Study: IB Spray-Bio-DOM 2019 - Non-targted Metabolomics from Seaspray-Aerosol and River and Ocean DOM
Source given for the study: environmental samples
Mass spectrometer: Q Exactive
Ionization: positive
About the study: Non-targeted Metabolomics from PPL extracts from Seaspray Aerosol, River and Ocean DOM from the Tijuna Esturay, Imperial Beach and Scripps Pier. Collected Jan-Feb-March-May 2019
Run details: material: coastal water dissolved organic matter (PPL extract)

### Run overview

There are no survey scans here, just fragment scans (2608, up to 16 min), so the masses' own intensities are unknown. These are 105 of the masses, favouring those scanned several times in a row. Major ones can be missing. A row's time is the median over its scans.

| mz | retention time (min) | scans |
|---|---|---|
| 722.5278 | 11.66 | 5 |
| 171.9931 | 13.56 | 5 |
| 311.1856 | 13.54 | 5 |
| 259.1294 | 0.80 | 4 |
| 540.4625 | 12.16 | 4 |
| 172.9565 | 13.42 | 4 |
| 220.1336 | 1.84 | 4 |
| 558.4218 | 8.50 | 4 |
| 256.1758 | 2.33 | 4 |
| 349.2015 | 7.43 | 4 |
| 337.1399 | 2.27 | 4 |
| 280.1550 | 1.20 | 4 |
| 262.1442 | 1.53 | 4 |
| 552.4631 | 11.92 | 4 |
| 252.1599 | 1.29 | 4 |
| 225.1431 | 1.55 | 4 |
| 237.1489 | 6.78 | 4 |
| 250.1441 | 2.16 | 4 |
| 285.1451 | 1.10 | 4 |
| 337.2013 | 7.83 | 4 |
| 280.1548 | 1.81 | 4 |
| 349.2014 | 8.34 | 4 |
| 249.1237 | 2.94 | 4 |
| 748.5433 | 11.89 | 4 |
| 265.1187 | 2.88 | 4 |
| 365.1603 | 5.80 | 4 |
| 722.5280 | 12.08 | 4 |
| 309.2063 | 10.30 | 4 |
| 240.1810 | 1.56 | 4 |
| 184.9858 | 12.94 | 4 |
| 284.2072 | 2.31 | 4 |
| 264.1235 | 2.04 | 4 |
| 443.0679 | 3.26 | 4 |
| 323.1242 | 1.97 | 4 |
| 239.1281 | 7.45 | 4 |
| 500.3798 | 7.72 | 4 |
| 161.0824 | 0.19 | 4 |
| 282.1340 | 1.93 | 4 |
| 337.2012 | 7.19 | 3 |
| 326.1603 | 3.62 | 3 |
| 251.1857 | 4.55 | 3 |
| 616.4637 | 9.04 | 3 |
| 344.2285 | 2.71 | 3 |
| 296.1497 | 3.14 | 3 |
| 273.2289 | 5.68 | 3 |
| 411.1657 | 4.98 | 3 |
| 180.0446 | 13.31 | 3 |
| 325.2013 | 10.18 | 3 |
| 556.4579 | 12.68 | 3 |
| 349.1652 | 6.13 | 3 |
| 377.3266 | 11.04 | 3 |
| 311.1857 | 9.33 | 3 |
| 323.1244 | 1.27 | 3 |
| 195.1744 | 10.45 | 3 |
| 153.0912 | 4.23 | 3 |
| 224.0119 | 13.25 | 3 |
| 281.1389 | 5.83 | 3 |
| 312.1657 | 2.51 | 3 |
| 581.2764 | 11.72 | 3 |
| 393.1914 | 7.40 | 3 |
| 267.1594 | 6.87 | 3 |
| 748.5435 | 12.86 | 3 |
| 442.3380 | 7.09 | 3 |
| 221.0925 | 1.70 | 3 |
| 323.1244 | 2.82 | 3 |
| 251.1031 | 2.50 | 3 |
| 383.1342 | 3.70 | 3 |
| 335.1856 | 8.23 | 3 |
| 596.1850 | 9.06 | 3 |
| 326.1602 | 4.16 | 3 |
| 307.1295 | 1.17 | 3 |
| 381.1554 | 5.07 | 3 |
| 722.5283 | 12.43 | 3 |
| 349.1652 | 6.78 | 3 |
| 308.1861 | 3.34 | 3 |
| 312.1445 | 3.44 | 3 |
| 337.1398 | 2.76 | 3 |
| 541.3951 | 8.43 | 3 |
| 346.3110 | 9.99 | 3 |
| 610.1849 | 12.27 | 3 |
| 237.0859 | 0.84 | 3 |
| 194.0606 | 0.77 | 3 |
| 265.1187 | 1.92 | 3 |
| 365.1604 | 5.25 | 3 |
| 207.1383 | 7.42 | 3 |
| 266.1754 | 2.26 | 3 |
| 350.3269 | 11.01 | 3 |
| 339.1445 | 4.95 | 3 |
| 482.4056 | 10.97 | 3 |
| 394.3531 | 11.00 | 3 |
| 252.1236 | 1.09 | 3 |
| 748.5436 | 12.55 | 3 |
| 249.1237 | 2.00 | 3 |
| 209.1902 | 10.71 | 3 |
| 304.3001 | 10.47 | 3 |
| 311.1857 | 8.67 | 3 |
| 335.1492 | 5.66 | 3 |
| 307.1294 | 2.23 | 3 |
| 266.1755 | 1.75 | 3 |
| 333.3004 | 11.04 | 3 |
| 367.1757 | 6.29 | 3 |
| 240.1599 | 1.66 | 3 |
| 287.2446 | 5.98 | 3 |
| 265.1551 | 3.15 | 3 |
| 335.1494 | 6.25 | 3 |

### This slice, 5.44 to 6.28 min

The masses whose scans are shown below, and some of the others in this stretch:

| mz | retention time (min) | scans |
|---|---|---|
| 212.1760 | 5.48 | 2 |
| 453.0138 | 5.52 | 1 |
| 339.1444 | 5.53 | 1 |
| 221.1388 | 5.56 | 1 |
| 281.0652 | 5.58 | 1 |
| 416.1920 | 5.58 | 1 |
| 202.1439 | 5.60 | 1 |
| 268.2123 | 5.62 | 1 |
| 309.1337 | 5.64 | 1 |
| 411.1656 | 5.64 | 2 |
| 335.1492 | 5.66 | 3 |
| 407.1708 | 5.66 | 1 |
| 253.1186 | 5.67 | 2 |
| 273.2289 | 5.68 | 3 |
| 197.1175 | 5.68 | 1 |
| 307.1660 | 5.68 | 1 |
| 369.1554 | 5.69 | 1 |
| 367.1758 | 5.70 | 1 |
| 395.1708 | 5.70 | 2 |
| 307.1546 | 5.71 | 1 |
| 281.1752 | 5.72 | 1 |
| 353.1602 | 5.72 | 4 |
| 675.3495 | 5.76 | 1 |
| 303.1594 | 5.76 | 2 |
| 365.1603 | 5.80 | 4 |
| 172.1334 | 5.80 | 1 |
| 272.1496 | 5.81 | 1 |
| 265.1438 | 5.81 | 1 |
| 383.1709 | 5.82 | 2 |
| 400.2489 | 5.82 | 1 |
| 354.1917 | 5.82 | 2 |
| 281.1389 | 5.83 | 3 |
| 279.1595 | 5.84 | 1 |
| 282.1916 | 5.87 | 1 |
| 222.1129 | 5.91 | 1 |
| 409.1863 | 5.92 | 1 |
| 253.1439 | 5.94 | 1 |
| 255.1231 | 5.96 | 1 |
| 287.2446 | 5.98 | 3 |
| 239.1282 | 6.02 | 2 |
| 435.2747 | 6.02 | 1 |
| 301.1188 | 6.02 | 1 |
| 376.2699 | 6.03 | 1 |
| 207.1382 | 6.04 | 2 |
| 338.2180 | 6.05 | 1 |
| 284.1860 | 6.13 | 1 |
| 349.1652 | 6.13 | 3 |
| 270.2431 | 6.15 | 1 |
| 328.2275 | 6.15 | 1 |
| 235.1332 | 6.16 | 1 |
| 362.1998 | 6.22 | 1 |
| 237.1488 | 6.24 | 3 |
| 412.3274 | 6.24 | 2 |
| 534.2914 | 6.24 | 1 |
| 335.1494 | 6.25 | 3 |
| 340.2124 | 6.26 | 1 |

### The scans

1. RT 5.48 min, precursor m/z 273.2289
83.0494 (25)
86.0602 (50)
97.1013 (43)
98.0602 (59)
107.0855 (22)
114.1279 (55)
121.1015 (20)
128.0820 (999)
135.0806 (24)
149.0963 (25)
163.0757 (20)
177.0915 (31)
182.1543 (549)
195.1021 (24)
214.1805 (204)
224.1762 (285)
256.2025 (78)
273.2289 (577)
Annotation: Likely formula C13H28N4O2 ([M+H]+, ion C13H29N4O2+). (p = 0.93).
Fragment ions:
- 273.2289 C13H29N4O2+ (precursor)
- 256.2025 C13H26N3O2+ (NH3 lost)
- 224.1762 C12H22N3O+
- 214.1805 C12H24NO2+ (CH5N3 lost)
- 182.1543 C11H20NO+ (C2H9N3O lost)
- 128.0820 C5H10N3O+ (C8H19NO lost)
- 114.1279 C7H16N+ (C6H13N3O2 lost)
- 98.0602 C5H8NO+ (C8H21N3O lost)
- 97.1013 C7H13+ (C6H16N4O2 lost)
- 86.0602 C4H8NO+ (C9H21N3O lost)
Candidates for C13H28N4O2 [M+H]+, with the chance of each:
- 3-carbamimidamido-N-(2-methoxyheptyl)-2-methylpropanamide, CCCCCC(CNC(=O)C(C)CNC(=N)N)OC 0.21
- CCCCCC(CNC(=O)C(C)CNC=NN)OC 0.17
- not listed 0.62

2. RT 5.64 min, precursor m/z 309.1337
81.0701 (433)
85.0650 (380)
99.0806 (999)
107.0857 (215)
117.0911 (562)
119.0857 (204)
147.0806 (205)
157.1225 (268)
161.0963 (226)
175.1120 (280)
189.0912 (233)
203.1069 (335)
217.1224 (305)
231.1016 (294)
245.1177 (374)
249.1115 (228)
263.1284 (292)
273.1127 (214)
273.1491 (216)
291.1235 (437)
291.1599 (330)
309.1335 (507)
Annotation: Likely formula C16H20O6 ([M+H]+, ion C16H21O6+). (p = 0.85).
Fragment ions:
- 309.1335 C16H21O6+ (precursor)
- 291.1235 C16H19O5+ (H2O lost)
- 273.1127 C16H17O4+ (2 H2O lost)
- 263.1284 C15H19O4+ (CH2O2 lost)
- 245.1177 C15H17O3+ (CH2O2 + H2O lost)
- 231.1016 C14H15O3+ (C2H6O3 lost)
- 217.1224 C14H17O2+ (C2H4O4 lost)
- 203.1069 C13H15O2+ (C3H6O4 lost)
- 189.0912 C12H13O2+ (C4H8O4 lost)
- 175.1120 C12H15O+ (C4H6O5 lost)
- 161.0963 C11H13O+ (C5H8O5 lost)
- 157.1225 C9H17O2+ (C7H4O4 lost)
- 147.0806 C10H11O+ (C6H10O5 lost)
- 119.0857 C9H11+ (C7H10O6 lost)
- 117.0911 C6H13O2+ (C10H8O4 lost)
- 107.0857 C8H11+
- 99.0806 C6H11O+
- 85.0650 C5H9O+
- 81.0701 C6H9+

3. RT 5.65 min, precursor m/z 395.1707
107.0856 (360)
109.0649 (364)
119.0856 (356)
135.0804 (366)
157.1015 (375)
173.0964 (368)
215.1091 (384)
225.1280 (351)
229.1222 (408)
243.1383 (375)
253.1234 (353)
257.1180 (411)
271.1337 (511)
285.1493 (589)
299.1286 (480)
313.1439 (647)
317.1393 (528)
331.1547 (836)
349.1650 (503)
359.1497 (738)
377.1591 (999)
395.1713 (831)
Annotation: Likely formula C20H26O8 ([M+H]+, ion C20H27O8+). (p = 0.87).
Fragment ions:
- 395.1713 C20H27O8+ (precursor)
- 377.1591 C20H25O7+ (H2O lost)
- 359.1497 C20H23O6+ (2 H2O lost)
- 349.1650 C19H25O6+ (CH2O2 lost)
- 331.1547 C19H23O5+ (CH2O2 + H2O lost)
- 317.1393 C18H21O5+ (C2H6O3 lost)
- 313.1439 C19H21O4+
- 299.1286 C18H19O4+
- 285.1493 C18H21O3+ (C2H6O5 lost)
- 271.1337 C17H19O3+ (C3H8O5 lost)
- 257.1180 C16H17O3+ (C4H10O5 lost)
- 253.1234 C17H17O2+
- 243.1383 C16H19O2+ (C4H8O6 lost)
- 229.1222 C15H17O2+ (C5H10O6 lost)
- 225.1280 C16H17O+ (C4H10O7 lost)
- 173.0964 C12H13O+
- 157.1015 C12H13+
- 135.0804 C9H11O+
- 119.0856 C9H11+
- 109.0649 C7H9O+
- 107.0856 C8H11+

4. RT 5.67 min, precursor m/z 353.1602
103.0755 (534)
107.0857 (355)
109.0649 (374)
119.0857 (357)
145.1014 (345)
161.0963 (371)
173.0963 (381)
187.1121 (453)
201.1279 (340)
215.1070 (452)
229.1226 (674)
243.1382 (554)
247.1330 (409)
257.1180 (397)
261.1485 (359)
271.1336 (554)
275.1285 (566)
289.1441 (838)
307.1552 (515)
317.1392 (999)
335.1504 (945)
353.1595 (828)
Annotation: Likely formula C18H24O7 ([M+H]+, ion C18H25O7+). (p = 0.97).
Fragment ions:
- 353.1595 C18H25O7+ (precursor)
- 335.1504 C18H23O6+ (H2O lost)
- 317.1392 C18H21O5+ (2 H2O lost)
- 307.1552 C17H23O5+ (CH2O2 lost)
- 289.1441 C17H21O4+ (CH2O2 + H2O lost)
- 275.1285 C16H19O4+ (C2H6O3 lost)
- 271.1336 C17H19O3+
- 261.1485 C16H21O3+ (C2H4O4 lost)
- 257.1180 C16H17O3+
- 247.1330 C15H19O3+ (C3H6O4 lost)
- 243.1382 C16H19O2+ (C2H6O5 lost)
- 229.1226 C15H17O2+ (C3H8O5 lost)
- 215.1070 C14H15O2+ (C4H10O5 lost)
- 201.1279 C14H17O+ (C4H8O6 lost)
- 187.1121 C13H15O+ (C5H10O6 lost)
- 173.0963 C12H13O+ (C6H12O6 lost)
- 161.0963 C11H13O+ (C7H12O6 lost)
- 145.1014 C11H13+
- 119.0857 C9H11+
- 109.0649 C7H9O+
- 107.0857 C8H11+
- 103.0755 C5H11O2+

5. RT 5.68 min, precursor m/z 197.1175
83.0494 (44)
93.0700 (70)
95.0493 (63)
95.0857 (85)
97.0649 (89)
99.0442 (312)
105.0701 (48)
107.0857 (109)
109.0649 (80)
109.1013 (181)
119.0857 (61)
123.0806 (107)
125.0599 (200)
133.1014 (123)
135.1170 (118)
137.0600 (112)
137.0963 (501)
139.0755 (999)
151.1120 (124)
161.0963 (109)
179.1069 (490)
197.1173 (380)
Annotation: Ion formula C11H17O3+; adduct and structure open. (p = 1.00).
Fragment ions:
- 197.1173 C11H17O3+ (precursor)
- 179.1069 C11H15O2+ (H2O lost)
- 161.0963 C11H13O+ (2 H2O lost)
- 151.1120 C10H15O+ (CH2O2 lost)
- 139.0755 C8H11O2+ (C3H6O lost)
- 137.0963 C9H13O+ (C2H4O2 lost)
- 137.0600 C8H9O2+ (C3H8O lost)
- 135.1170 C10H15+ (CH2O3 lost)
- 133.1014 C10H13+ (CH2O2 + H2O lost)
- 125.0599 C7H9O2+ (C4H8O lost)
- 123.0806 C8H11O+ (C3H6O2 lost)
- 119.0857 C9H11+ (C2H6O3 lost)
- 109.1013 C8H13+ (C3H4O3 lost)
- 109.0649 C7H9O+ (C4H8O2 lost)
- 107.0857 C8H11+ (C3H6O3 lost)
- 105.0701 C8H9+ (C3H8O3 lost)
- 99.0442 C5H7O2+ (C6H10O lost)
- 97.0649 C6H9O+ (C5H8O2 lost)
- 95.0857 C7H11+ (C4H6O3 lost)
- 95.0493 C6H7O+ (C5H10O2 lost)
- 93.0700 C7H9+ (C4H8O3 lost)
- 83.0494 C5H7O+ (C6H10O2 lost)

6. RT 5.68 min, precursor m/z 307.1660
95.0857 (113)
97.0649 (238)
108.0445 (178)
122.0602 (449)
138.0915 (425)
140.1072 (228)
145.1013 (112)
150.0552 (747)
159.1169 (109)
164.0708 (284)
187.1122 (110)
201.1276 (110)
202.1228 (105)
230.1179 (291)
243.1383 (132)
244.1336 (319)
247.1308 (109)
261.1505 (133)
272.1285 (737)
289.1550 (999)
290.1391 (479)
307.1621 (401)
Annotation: Ion formula C16H23N2O4+; adduct and structure open. (p = 0.98).
Fragment ions:
- 307.1621 C16H23N2O4+ (precursor)
- 290.1391 C16H20NO4+ (NH3 lost)
- 289.1550 C16H21N2O3+ (H2O lost)
- 272.1285 C16H18NO3+ (H2O + NH3 lost)
- 244.1336 C15H18NO2+ (CH5NO2 lost)
- 230.1179 C14H16NO2+ (C2H7NO2 lost)
- 202.1228 C13H16NO+ (C3H7NO3 lost)
- 201.1276 C14H17O+ (C2H6N2O3 lost)
- 187.1122 C13H15O+ (C3H8N2O3 lost)
- 164.0708 C9H10NO2+ (C7H13NO2 lost)
- 159.1169 C12H15+ (C4H8N2O4 lost)
- 150.0552 C8H8NO2+ (C8H15NO2 lost)
- 145.1013 C11H13+ (C5H10N2O4 lost)
- 140.1072 C8H14NO+ (C8H9NO3 lost)
- 138.0915 C8H12NO+ (C8H11NO3 lost)
- 122.0602 C7H8NO+ (C9H15NO3 lost)
- 108.0445 C6H6NO+ (C10H17NO3 lost)
- 97.0649 C6H9O+
- 95.0857 C7H11+

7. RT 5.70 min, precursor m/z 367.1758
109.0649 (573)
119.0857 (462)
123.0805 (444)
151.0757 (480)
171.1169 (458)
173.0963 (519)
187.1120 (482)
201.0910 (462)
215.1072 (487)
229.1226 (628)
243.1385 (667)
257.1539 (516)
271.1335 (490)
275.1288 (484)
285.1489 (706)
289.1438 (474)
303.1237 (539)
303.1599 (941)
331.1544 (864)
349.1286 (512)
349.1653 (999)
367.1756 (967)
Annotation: Ion formula C19H27O7+; adduct and structure open. (p = 1.00).
Fragment ions:
- 367.1756 C19H27O7+ (precursor)
- 349.1653 C19H25O6+ (H2O lost)
- 331.1544 C19H23O5+ (2 H2O lost)
- 303.1599 C18H23O4+ (CH2O2 + H2O lost)
- 303.1237 C17H19O5+
- 289.1438 C17H21O4+ (C2H6O3 lost)
- 285.1489 C18H21O3+
- 275.1288 C16H19O4+ (C3H8O3 lost)
- 271.1335 C17H19O3+
- 257.1539 C17H21O2+ (C2H6O5 lost)
- 243.1385 C16H19O2+ (C3H8O5 lost)
- 229.1226 C15H17O2+ (C4H10O5 lost)
- 215.1072 C14H15O2+ (C5H12O5 lost)
- 201.0910 C13H13O2+ (C6H14O5 lost)
- 187.1120 C13H15O+ (C6H12O6 lost)
- 173.0963 C12H13O+ (C7H14O6 lost)
- 171.1169 C13H15+ (C6H12O7 lost)
- 151.0757 C9H11O2+
- 123.0805 C8H11O+
- 119.0857 C9H11+
- 109.0649 C7H9O+

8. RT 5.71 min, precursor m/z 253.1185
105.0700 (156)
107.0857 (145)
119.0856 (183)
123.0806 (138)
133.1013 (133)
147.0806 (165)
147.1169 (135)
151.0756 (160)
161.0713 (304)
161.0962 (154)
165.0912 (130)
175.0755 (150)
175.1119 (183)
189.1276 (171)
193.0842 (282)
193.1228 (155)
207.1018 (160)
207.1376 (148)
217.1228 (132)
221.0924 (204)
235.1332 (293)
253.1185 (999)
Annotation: Likely formula C12H16N2O4 ([M+H]+, ion C12H17N2O4+). (p = 0.95).
Fragment ions:
- 253.1185 C12H17N2O4+ (precursor)
- 221.0924 C11H13N2O3+ (CH4O lost)
- 175.0755 C11H11O2+ (CH6N2O2 lost)
- 165.0912 C10H13O2+ (C2H4N2O2 lost)
- 161.0962 C11H13O+ (CH4N2O3 lost)
- 161.0713 C9H9N2O+ (C3H8O3 lost)
- 151.0756 C9H11O2+ (C3H6N2O2 lost)
- 147.1169 C11H15+ (CH2N2O4 lost)
- 147.0806 C10H11O+ (C2H6N2O3 lost)
- 133.1013 C10H13+ (C2H4N2O4 lost)
- 123.0806 C8H11O+ (C4H6N2O3 lost)
- 119.0856 C9H11+ (C3H6N2O4 lost)
- 107.0857 C8H11+ (C4H6N2O4 lost)
- 105.0700 C8H9+ (C4H8N2O4 lost)

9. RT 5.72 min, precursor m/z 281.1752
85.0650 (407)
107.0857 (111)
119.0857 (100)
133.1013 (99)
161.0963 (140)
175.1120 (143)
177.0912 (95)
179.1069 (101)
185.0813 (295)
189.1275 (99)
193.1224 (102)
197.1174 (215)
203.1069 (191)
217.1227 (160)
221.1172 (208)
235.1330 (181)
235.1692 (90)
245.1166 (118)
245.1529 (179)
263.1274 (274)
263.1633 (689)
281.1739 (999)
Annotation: Likely formula C16H24O4 ([M+H]+, ion C16H25O4+). (p = 0.83).
Fragment ions:
- 281.1739 C16H25O4+ (precursor)
- 235.1692 C15H23O2+ (CH2O2 lost)
- 235.1330 C14H19O3+ (C2H6O lost)
- 221.1172 C13H17O3+ (C3H8O lost)
- 217.1227 C14H17O2+
- 203.1069 C13H15O2+
- 197.1174 C11H17O3+ (C5H8O lost)
- 193.1224 C12H17O2+ (C4H8O2 lost)
- 189.1275 C13H17O+ (C3H8O3 lost)
- 185.0813 C9H13O4+ (C7H12 lost)
- 179.1069 C11H15O2+ (C5H10O2 lost)
- 177.0912 C11H13O2+ (C5H12O2 lost)
- 175.1120 C12H15O+ (C4H10O3 lost)
- 161.0963 C11H13O+ (C5H12O3 lost)
- 133.1013 C10H13+ (C6H12O4 lost)
- 119.0857 C9H11+ (C7H14O4 lost)
- 107.0857 C8H11+ (C8H14O4 lost)
- 85.0650 C5H9O+ (C11H16O3 lost)

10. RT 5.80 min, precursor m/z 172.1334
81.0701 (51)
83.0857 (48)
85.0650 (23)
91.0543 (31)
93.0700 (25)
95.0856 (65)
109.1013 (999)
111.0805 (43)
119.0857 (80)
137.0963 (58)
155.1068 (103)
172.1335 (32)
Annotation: Likely formula C9H14O2 ([M+NH4]+, ion C9H18NO2+). (p = 0.83).
Fragment ions:
- 172.1335 C9H18NO2+ (precursor)
- 155.1068 C9H15O2+ (NH3 lost)
- 137.0963 C9H13O+ (H2O + NH3 lost)
- 119.0857 C9H11+ (2 H2O + NH3 lost)
- 111.0805 C7H11O+ (C2H7NO lost)
- 109.1013 C8H13+ (CH5NO2 lost)
- 95.0856 C7H11+ (C2H7NO2 lost)
- 83.0857 C6H11+ (C3H7NO2 lost)
- 81.0701 C6H9+ (C3H9NO2 lost)

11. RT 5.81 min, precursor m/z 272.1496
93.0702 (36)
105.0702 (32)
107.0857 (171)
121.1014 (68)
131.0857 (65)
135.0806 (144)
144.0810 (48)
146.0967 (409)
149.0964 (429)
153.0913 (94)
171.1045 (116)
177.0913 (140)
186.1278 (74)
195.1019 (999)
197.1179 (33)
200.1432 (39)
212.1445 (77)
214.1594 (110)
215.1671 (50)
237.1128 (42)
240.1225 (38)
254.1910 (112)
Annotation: Ion formula C13H22NO5+; adduct and structure open. (p = 1.00).
Fragment ions:
- 237.1128 C13H17O4+ (H2O + NH3 lost)
- 195.1019 C11H15O3+ (C2H7NO2 lost)
- 177.0913 C11H13O2+
- 171.1045 C12H13N+•
- 153.0913 C9H13O2+ (C4H9NO3 lost)
- 149.0964 C10H13O+ (C3H9NO4 lost)
- 135.0806 C9H11O+ (C4H11NO4 lost)
- 131.0857 C10H11+
- 121.1014 C9H13+ (C4H9NO5 lost)
- 107.0857 C8H11+ (C5H11NO5 lost)

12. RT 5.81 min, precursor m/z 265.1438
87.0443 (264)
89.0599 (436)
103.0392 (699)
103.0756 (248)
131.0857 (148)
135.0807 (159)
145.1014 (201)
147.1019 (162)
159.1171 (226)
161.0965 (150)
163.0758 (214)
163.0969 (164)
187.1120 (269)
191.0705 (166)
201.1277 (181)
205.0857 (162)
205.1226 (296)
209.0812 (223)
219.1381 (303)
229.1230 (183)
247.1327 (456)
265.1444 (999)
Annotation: Ion formula C15H21O4+; adduct and structure open. (p = 1.00).
Fragment ions:
- 265.1444 C15H21O4+ (precursor)
- 247.1327 C15H19O3+ (H2O lost)
- 229.1230 C15H17O2+ (2 H2O lost)
- 219.1381 C14H19O2+ (CH2O2 lost)
- 209.0812 C11H13O4+ (C4H8 lost)
- 205.1226 C13H17O2+ (C2H4O2 lost)
- 205.0857 C12H13O3+ (C3H8O lost)
- 201.1277 C14H17O+ (CH2O2 + H2O lost)
- 191.0705 C11H11O3+ (C4H10O lost)
- 187.1120 C13H15O+ (C2H6O3 lost)
- 163.0969 C7H15O4+ (C8H6 lost)
- 163.0758 C10H11O2+ (C5H10O2 lost)
- 161.0965 C11H13O+ (C4H8O3 lost)
- 159.1171 C12H15+ (C3H6O4 lost)
- 147.1019 C7H15O3+ (C8H6O lost)
- 145.1014 C11H13+ (C4H8O4 lost)
- 135.0807 C9H11O+ (C6H10O3 lost)
- 131.0857 C10H11+ (C5H10O4 lost)
- 103.0756 C5H11O2+ (C10H10O2 lost)
- 103.0392 C4H7O3+ (C11H14O lost)
- 87.0443 C4H7O2+ (C11H14O2 lost)

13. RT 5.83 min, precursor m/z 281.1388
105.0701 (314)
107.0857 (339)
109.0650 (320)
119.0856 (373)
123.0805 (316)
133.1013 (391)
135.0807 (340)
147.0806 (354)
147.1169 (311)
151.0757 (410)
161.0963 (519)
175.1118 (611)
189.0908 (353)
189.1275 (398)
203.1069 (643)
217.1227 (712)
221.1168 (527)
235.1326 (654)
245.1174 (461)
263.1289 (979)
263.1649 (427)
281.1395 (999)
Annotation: Ion formula C15H21O5+; adduct and structure open. (p = 1.00).
Fragment ions:
- 281.1395 C15H21O5+ (precursor)
- 263.1289 C15H19O4+ (H2O lost)
- 245.1174 C15H17O3+ (2 H2O lost)
- 235.1326 C14H19O3+ (CH2O2 lost)
- 221.1168 C13H17O3+ (C2H4O2 lost)
- 217.1227 C14H17O2+ (CH2O2 + H2O lost)
- 203.1069 C13H15O2+ (C2H6O3 lost)
- 189.1275 C13H17O+ (C2H4O4 lost)
- 189.0908 C12H13O2+ (C3H8O3 lost)
- 175.1118 C12H15O+ (C3H6O4 lost)
- 161.0963 C11H13O+ (C4H8O4 lost)
- 151.0757 C9H11O2+ (C6H10O3 lost)
- 147.1169 C11H15+ (C4H6O5 lost)
- 147.0806 C10H11O+ (C5H10O4 lost)
- 135.0807 C9H11O+ (C6H10O4 lost)
- 133.1013 C10H13+ (C5H8O5 lost)
- 123.0805 C8H11O+ (C7H10O4 lost)
- 119.0856 C9H11+ (C6H10O5 lost)
- 109.0650 C7H9O+ (C8H12O4 lost)
- 107.0857 C8H11+ (C7H10O5 lost)
- 105.0701 C8H9+ (C7H12O5 lost)

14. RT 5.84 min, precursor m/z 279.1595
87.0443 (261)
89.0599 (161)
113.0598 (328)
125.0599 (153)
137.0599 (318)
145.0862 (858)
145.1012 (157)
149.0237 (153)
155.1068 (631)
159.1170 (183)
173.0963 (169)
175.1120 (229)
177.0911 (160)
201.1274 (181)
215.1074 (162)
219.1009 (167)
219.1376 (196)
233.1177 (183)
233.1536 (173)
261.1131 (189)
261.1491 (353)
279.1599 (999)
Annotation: Ion formula C16H23O4+; adduct and structure open. (p = 1.00).
Fragment ions:
- 279.1599 C16H23O4+ (precursor)
- 261.1491 C16H21O3+ (H2O lost)
- 233.1536 C15H21O2+ (CH2O2 lost)
- 233.1177 C14H17O3+ (C2H6O lost)
- 219.1376 C14H19O2+ (C2H4O2 lost)
- 215.1074 C14H15O2+
- 201.1274 C14H17O+ (C2H6O3 lost)
- 177.0911 C11H13O2+ (C5H10O2 lost)
- 175.1120 C12H15O+ (C4H8O3 lost)
- 173.0963 C12H13O+ (C4H10O3 lost)
- 159.1170 C12H15+ (C4H8O4 lost)
- 155.1068 C9H15O2+ (C7H8O2 lost)
- 149.0237 C8H5O3+ (C8H18O lost)
- 145.1012 C11H13+ (C5H10O4 lost)
- 145.0862 C7H13O3+ (C9H10O lost)
- 137.0599 C8H9O2+ (C8H14O2 lost)
- 125.0599 C7H9O2+ (C9H14O2 lost)
- 113.0598 C6H9O2+ (C10H14O2 lost)
- 87.0443 C4H7O2+ (C12H16O2 lost)

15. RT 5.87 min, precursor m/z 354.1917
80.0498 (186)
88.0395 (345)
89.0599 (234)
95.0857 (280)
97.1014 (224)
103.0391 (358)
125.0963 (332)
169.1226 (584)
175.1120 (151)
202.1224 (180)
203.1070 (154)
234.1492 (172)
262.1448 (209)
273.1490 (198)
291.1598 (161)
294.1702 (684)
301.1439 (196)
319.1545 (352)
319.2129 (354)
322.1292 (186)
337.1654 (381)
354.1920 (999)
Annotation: Ion formula C18H28NO6+; adduct and structure open. (p = 1.00).
Fragment ions:
- 354.1920 C18H28NO6+ (precursor)
- 337.1654 C18H25O6+ (NH3 lost)
- 319.1545 C18H23O5+ (H2O + NH3 lost)
- 301.1439 C18H21O4+ (2 H2O + NH3 lost)
- 294.1702 C16H24NO4+ (C2H4O2 lost)
- 291.1598 C17H23O4+ (CH5NO2 lost)
- 273.1490 C17H21O3+
- 262.1448 C15H20NO3+ (C3H8O3 lost)
- 234.1492 C14H20NO2+ (C4H8O4 lost)
- 203.1070 C13H15O2+ (C5H13NO4 lost)
- 202.1224 C13H16NO+ (C5H12O5 lost)
- 175.1120 C12H15O+ (C6H13NO5 lost)
- 169.1226 C10H17O2+ (C8H11NO4 lost)
- 125.0963 C8H13O+
- 103.0391 C4H7O3+
- 97.1014 C7H13+
- 95.0857 C7H11+
- 89.0599 C4H9O2+

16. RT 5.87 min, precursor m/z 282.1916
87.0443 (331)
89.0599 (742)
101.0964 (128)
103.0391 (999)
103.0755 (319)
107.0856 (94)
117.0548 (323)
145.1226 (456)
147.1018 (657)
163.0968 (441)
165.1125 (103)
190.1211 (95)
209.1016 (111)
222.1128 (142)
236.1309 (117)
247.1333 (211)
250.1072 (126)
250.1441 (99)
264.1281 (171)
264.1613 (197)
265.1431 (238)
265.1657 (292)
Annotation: Likely formula C12H24O6 ([M+NH4]+, ion C12H28NO6+). (p = 0.94). Likely class: Carboxylic acids and derivatives.
Fragment ions:
- 265.1657 C12H25O6+ (NH3 lost)
- 209.1016 C8H17O6+ (C4H11N lost)
- 165.1125 C7H17O4+ (C5H11NO2 lost)
- 163.0968 C7H15O4+ (C5H13NO2 lost)
- 147.1018 C7H15O3+ (C5H13NO3 lost)
- 145.1226 C8H17O2+ (C4H11NO4 lost)
- 117.0548 C5H9O3+
- 107.0856 C8H11+
- 103.0755 C5H11O2+ (C7H17NO4 lost)
- 103.0391 C4H7O3+
- 101.0964 C6H13O+ (C6H15NO5 lost)
- 89.0599 C4H9O2+ (C8H19NO4 lost)
- 87.0443 C4H7O2+
Candidates for C12H24O6 [M+NH4]+, with the chance of each:
- 2-[2-[2-(2-butoxyethoxy)ethoxy]ethoxy]acetic acid, CCCCOCCOCCOCCOCC(=O)O 0.51
- not listed 0.49

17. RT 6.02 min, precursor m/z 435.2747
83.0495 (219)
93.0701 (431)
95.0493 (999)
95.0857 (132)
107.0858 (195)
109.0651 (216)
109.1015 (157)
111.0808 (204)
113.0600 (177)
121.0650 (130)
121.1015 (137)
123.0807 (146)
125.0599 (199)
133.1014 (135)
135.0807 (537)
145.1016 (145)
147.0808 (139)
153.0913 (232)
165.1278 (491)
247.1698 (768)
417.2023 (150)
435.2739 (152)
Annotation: Ion formula C25H39O6+; adduct and structure open. (p = 0.97).
Fragment ions:
- 435.2739 C25H39O6+ (precursor)
- 247.1698 C16H23O2+ (C9H16O4 lost)
- 165.1278 C11H17O+
- 153.0913 C9H13O2+
- 147.0808 C10H11O+
- 145.1016 C11H13+
- 135.0807 C9H11O+
- 133.1014 C10H13+
- 125.0599 C7H9O2+
- 123.0807 C8H11O+
- 121.1015 C9H13+
- 121.0650 C8H9O+
- 113.0600 C6H9O2+
- 111.0808 C7H11O+
- 109.1015 C8H13+
- 109.0651 C7H9O+
- 107.0858 C8H11+
- 95.0857 C7H11+
- 95.0493 C6H7O+
- 93.0701 C7H9+
- 83.0495 C5H7O+

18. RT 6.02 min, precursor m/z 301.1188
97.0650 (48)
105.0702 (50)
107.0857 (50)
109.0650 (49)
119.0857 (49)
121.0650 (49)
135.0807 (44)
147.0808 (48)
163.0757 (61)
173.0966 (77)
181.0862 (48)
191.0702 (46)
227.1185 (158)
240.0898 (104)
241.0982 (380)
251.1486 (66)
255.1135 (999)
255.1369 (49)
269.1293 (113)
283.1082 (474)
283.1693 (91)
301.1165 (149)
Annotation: Ion formula C16H17N2O4+; adduct and structure open. (p = 1.00).
Fragment ions:
- 301.1165 C16H17N2O4+ (precursor)
- 283.1082 C16H15N2O3+ (H2O lost)
- 255.1135 C15H15N2O2+ (CH2O2 lost)
- 241.0982 C14H13N2O2+ (C2H4O2 lost)
- 240.0898 C14H12N2O2+•
- 227.1185 C14H15N2O+ (C2H2O3 lost)
- 191.0702 C11H11O3+ (C5H6N2O lost)
- 181.0862 C10H13O3+ (C6H4N2O lost)
- 173.0966 C12H13O+ (C4H4N2O3 lost)
- 163.0757 C10H11O2+ (C6H6N2O2 lost)
- 147.0808 C10H11O+ (C6H6N2O3 lost)
- 135.0807 C9H11O+ (C7H6N2O3 lost)
- 121.0650 C8H9O+ (C8H8N2O3 lost)
- 119.0857 C9H11+ (C7H6N2O4 lost)
- 109.0650 C7H9O+ (C9H8N2O3 lost)
- 107.0857 C8H11+ (C8H6N2O4 lost)
- 105.0702 C8H9+ (C8H8N2O4 lost)
- 97.0650 C6H9O+

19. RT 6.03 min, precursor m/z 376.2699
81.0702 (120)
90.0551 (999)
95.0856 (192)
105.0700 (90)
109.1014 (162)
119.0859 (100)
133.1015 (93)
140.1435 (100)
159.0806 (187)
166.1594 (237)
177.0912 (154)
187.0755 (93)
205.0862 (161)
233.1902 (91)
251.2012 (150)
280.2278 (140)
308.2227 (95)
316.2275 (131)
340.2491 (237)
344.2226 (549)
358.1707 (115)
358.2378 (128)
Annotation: Ion formula probably C19H38NO6+. (p = 0.57).
Fragment ions:
- 340.2491 C19H34NO4+ (2 H2O lost)
- 308.2227 C18H30NO3+
- 280.2278 C17H30NO2+
- 251.2012 C16H27O2+
- 233.1902 C16H25O+
- 205.0862 C12H13O3+
- 187.0755 C12H11O2+
- 177.0912 C11H13O2+
- 166.1594 C11H20N+
- 159.0806 C11H11O+
- 140.1435 C9H18N+
- 133.1015 C10H13+
- 119.0859 C9H11+
- 109.1014 C8H13+
- 105.0700 C8H9+
- 95.0856 C7H11+
- 90.0551 C3H8NO2+
- 81.0702 C6H9+

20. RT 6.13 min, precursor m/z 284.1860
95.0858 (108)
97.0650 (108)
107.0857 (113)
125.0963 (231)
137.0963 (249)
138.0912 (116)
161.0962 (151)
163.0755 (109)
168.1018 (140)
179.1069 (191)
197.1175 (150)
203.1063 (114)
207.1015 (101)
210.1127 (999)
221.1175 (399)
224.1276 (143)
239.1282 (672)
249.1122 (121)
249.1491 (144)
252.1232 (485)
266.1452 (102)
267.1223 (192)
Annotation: Ion formula probably C15H26NO4+. (p = 0.61).
Fragment ions:
- 249.1491 C15H21O3+ (H2O + NH3 lost)
- 239.1282 C13H19O4+ (C2H7N lost)
- 224.1276 C12H18NO3+ (C3H8O lost)
- 221.1175 C13H17O3+
- 210.1127 C11H16NO3+ (C4H10O lost)
- 207.1015 C12H15O3+
- 203.1063 C13H15O2+
- 197.1175 C11H17O3+ (C4H9NO lost)
- 179.1069 C11H15O2+ (C4H11NO2 lost)
- 168.1018 C9H14NO2+ (C6H12O2 lost)
- 137.0963 C9H13O+ (C6H13NO3 lost)
- 125.0963 C8H13O+ (C7H13NO3 lost)
- 107.0857 C8H11+ (C7H15NO4 lost)
- 97.0650 C6H9O+ (C9H17NO3 lost)
- 95.0858 C7H11+ (C8H15NO4 lost)

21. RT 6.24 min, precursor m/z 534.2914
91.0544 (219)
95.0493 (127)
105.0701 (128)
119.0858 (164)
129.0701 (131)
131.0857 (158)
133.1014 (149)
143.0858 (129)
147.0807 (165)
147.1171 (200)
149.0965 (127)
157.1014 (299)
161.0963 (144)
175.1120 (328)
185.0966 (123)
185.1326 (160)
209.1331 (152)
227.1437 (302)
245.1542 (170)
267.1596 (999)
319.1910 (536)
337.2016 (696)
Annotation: Likely formula C25H40O11 ([M+NH4]+, ion C25H44NO11+). (p = 0.99).
Fragment ions:
- 337.2016 C19H29O5+ (C6H15NO6 lost)
- 267.1596 C15H23O4+
- 245.1542 C16H21O2+
- 227.1437 C16H19O+
- 209.1331 C16H17+
- 185.1326 C14H17+
- 185.0966 C13H13O+
- 175.1120 C12H15O+
- 161.0963 C11H13O+
- 157.1014 C12H13+
- 149.0965 C10H13O+
- 147.1171 C11H15+
- 147.0807 C10H11O+
- 143.0858 C11H11+
- 133.1014 C10H13+
- 131.0857 C10H11+
- 129.0701 C10H9+
- 119.0858 C9H11+
- 105.0701 C8H9+
- 95.0493 C6H7O+
- 91.0544 C7H7+

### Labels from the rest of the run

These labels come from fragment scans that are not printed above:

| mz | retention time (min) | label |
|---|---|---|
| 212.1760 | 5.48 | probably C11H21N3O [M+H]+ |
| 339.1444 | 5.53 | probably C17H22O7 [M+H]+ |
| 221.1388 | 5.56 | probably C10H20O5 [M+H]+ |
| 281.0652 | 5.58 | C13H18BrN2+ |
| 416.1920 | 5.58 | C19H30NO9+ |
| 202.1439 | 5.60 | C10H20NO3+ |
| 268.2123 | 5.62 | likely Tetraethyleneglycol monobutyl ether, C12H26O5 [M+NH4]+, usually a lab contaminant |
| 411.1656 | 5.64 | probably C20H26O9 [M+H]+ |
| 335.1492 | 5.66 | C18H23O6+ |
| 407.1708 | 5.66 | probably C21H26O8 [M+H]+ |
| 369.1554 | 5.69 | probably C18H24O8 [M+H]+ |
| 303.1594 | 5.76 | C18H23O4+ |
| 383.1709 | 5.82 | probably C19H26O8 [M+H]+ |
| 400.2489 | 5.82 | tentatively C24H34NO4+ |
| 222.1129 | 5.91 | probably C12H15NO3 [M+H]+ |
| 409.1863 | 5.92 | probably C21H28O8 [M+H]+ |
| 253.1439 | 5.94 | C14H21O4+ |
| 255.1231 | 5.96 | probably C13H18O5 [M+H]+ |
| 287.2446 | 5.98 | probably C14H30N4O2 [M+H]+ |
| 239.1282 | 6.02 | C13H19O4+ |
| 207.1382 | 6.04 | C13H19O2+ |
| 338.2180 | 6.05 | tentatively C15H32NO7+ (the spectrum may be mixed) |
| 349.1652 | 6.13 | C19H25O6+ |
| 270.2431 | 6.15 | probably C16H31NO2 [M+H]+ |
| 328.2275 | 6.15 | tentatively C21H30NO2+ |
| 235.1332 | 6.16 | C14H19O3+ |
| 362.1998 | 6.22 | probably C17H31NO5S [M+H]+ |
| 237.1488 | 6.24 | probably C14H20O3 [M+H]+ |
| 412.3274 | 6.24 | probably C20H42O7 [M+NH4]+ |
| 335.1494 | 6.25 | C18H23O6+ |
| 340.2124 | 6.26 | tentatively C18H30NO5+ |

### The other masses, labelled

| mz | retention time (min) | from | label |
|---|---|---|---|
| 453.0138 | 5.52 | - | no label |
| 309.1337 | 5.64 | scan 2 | probably C16H20O6 [M+H]+ |
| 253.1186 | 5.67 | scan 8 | probably C12H16N2O4 [M+H]+ |
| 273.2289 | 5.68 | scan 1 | probably C13H28N4O2 [M+H]+ |
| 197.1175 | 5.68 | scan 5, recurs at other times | C11H17O3+ (perhaps background, or a peak's tail) |
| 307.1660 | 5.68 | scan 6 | C16H23N2O4+ |
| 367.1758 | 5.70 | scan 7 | C19H27O7+ |
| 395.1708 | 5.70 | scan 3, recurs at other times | probably C20H26O8 [M+H]+ (perhaps background, or a peak's tail) |
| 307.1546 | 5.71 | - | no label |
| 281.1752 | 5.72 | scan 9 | probably C16H24O4 [M+H]+ |
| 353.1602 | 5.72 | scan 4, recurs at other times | probably C18H24O7 [M+H]+ (perhaps background, or a peak's tail) |
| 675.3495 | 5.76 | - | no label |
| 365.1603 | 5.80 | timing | probably [M+H-H2O]+ of the molecule that gives 383.1709 (C19H26O8) |
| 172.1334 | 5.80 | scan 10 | probably C9H14O2 [M+NH4]+ |
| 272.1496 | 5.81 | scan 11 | C13H22NO5+ |
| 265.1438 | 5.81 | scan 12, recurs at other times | C15H21O4+ (perhaps background, or a peak's tail) |
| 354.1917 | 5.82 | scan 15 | C18H28NO6+ |
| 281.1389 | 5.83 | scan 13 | C15H21O5+ |
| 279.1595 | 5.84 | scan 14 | C16H23O4+ |
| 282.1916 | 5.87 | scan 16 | probably C12H24O6 [M+NH4]+ |
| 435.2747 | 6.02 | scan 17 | C25H39O6+ |
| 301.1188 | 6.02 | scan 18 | C16H17N2O4+ |
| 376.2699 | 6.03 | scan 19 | tentatively C19H38NO6+ |
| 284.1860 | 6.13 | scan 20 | tentatively C15H26NO4+ |
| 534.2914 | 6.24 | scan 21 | probably C25H40O11 [M+NH4]+ |

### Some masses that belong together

- At 5.82 min, 2 masses probably come from one molecule, C19H26O8: 383.1709 [M+H]+ and 365.1603 [M+H-H2O]+.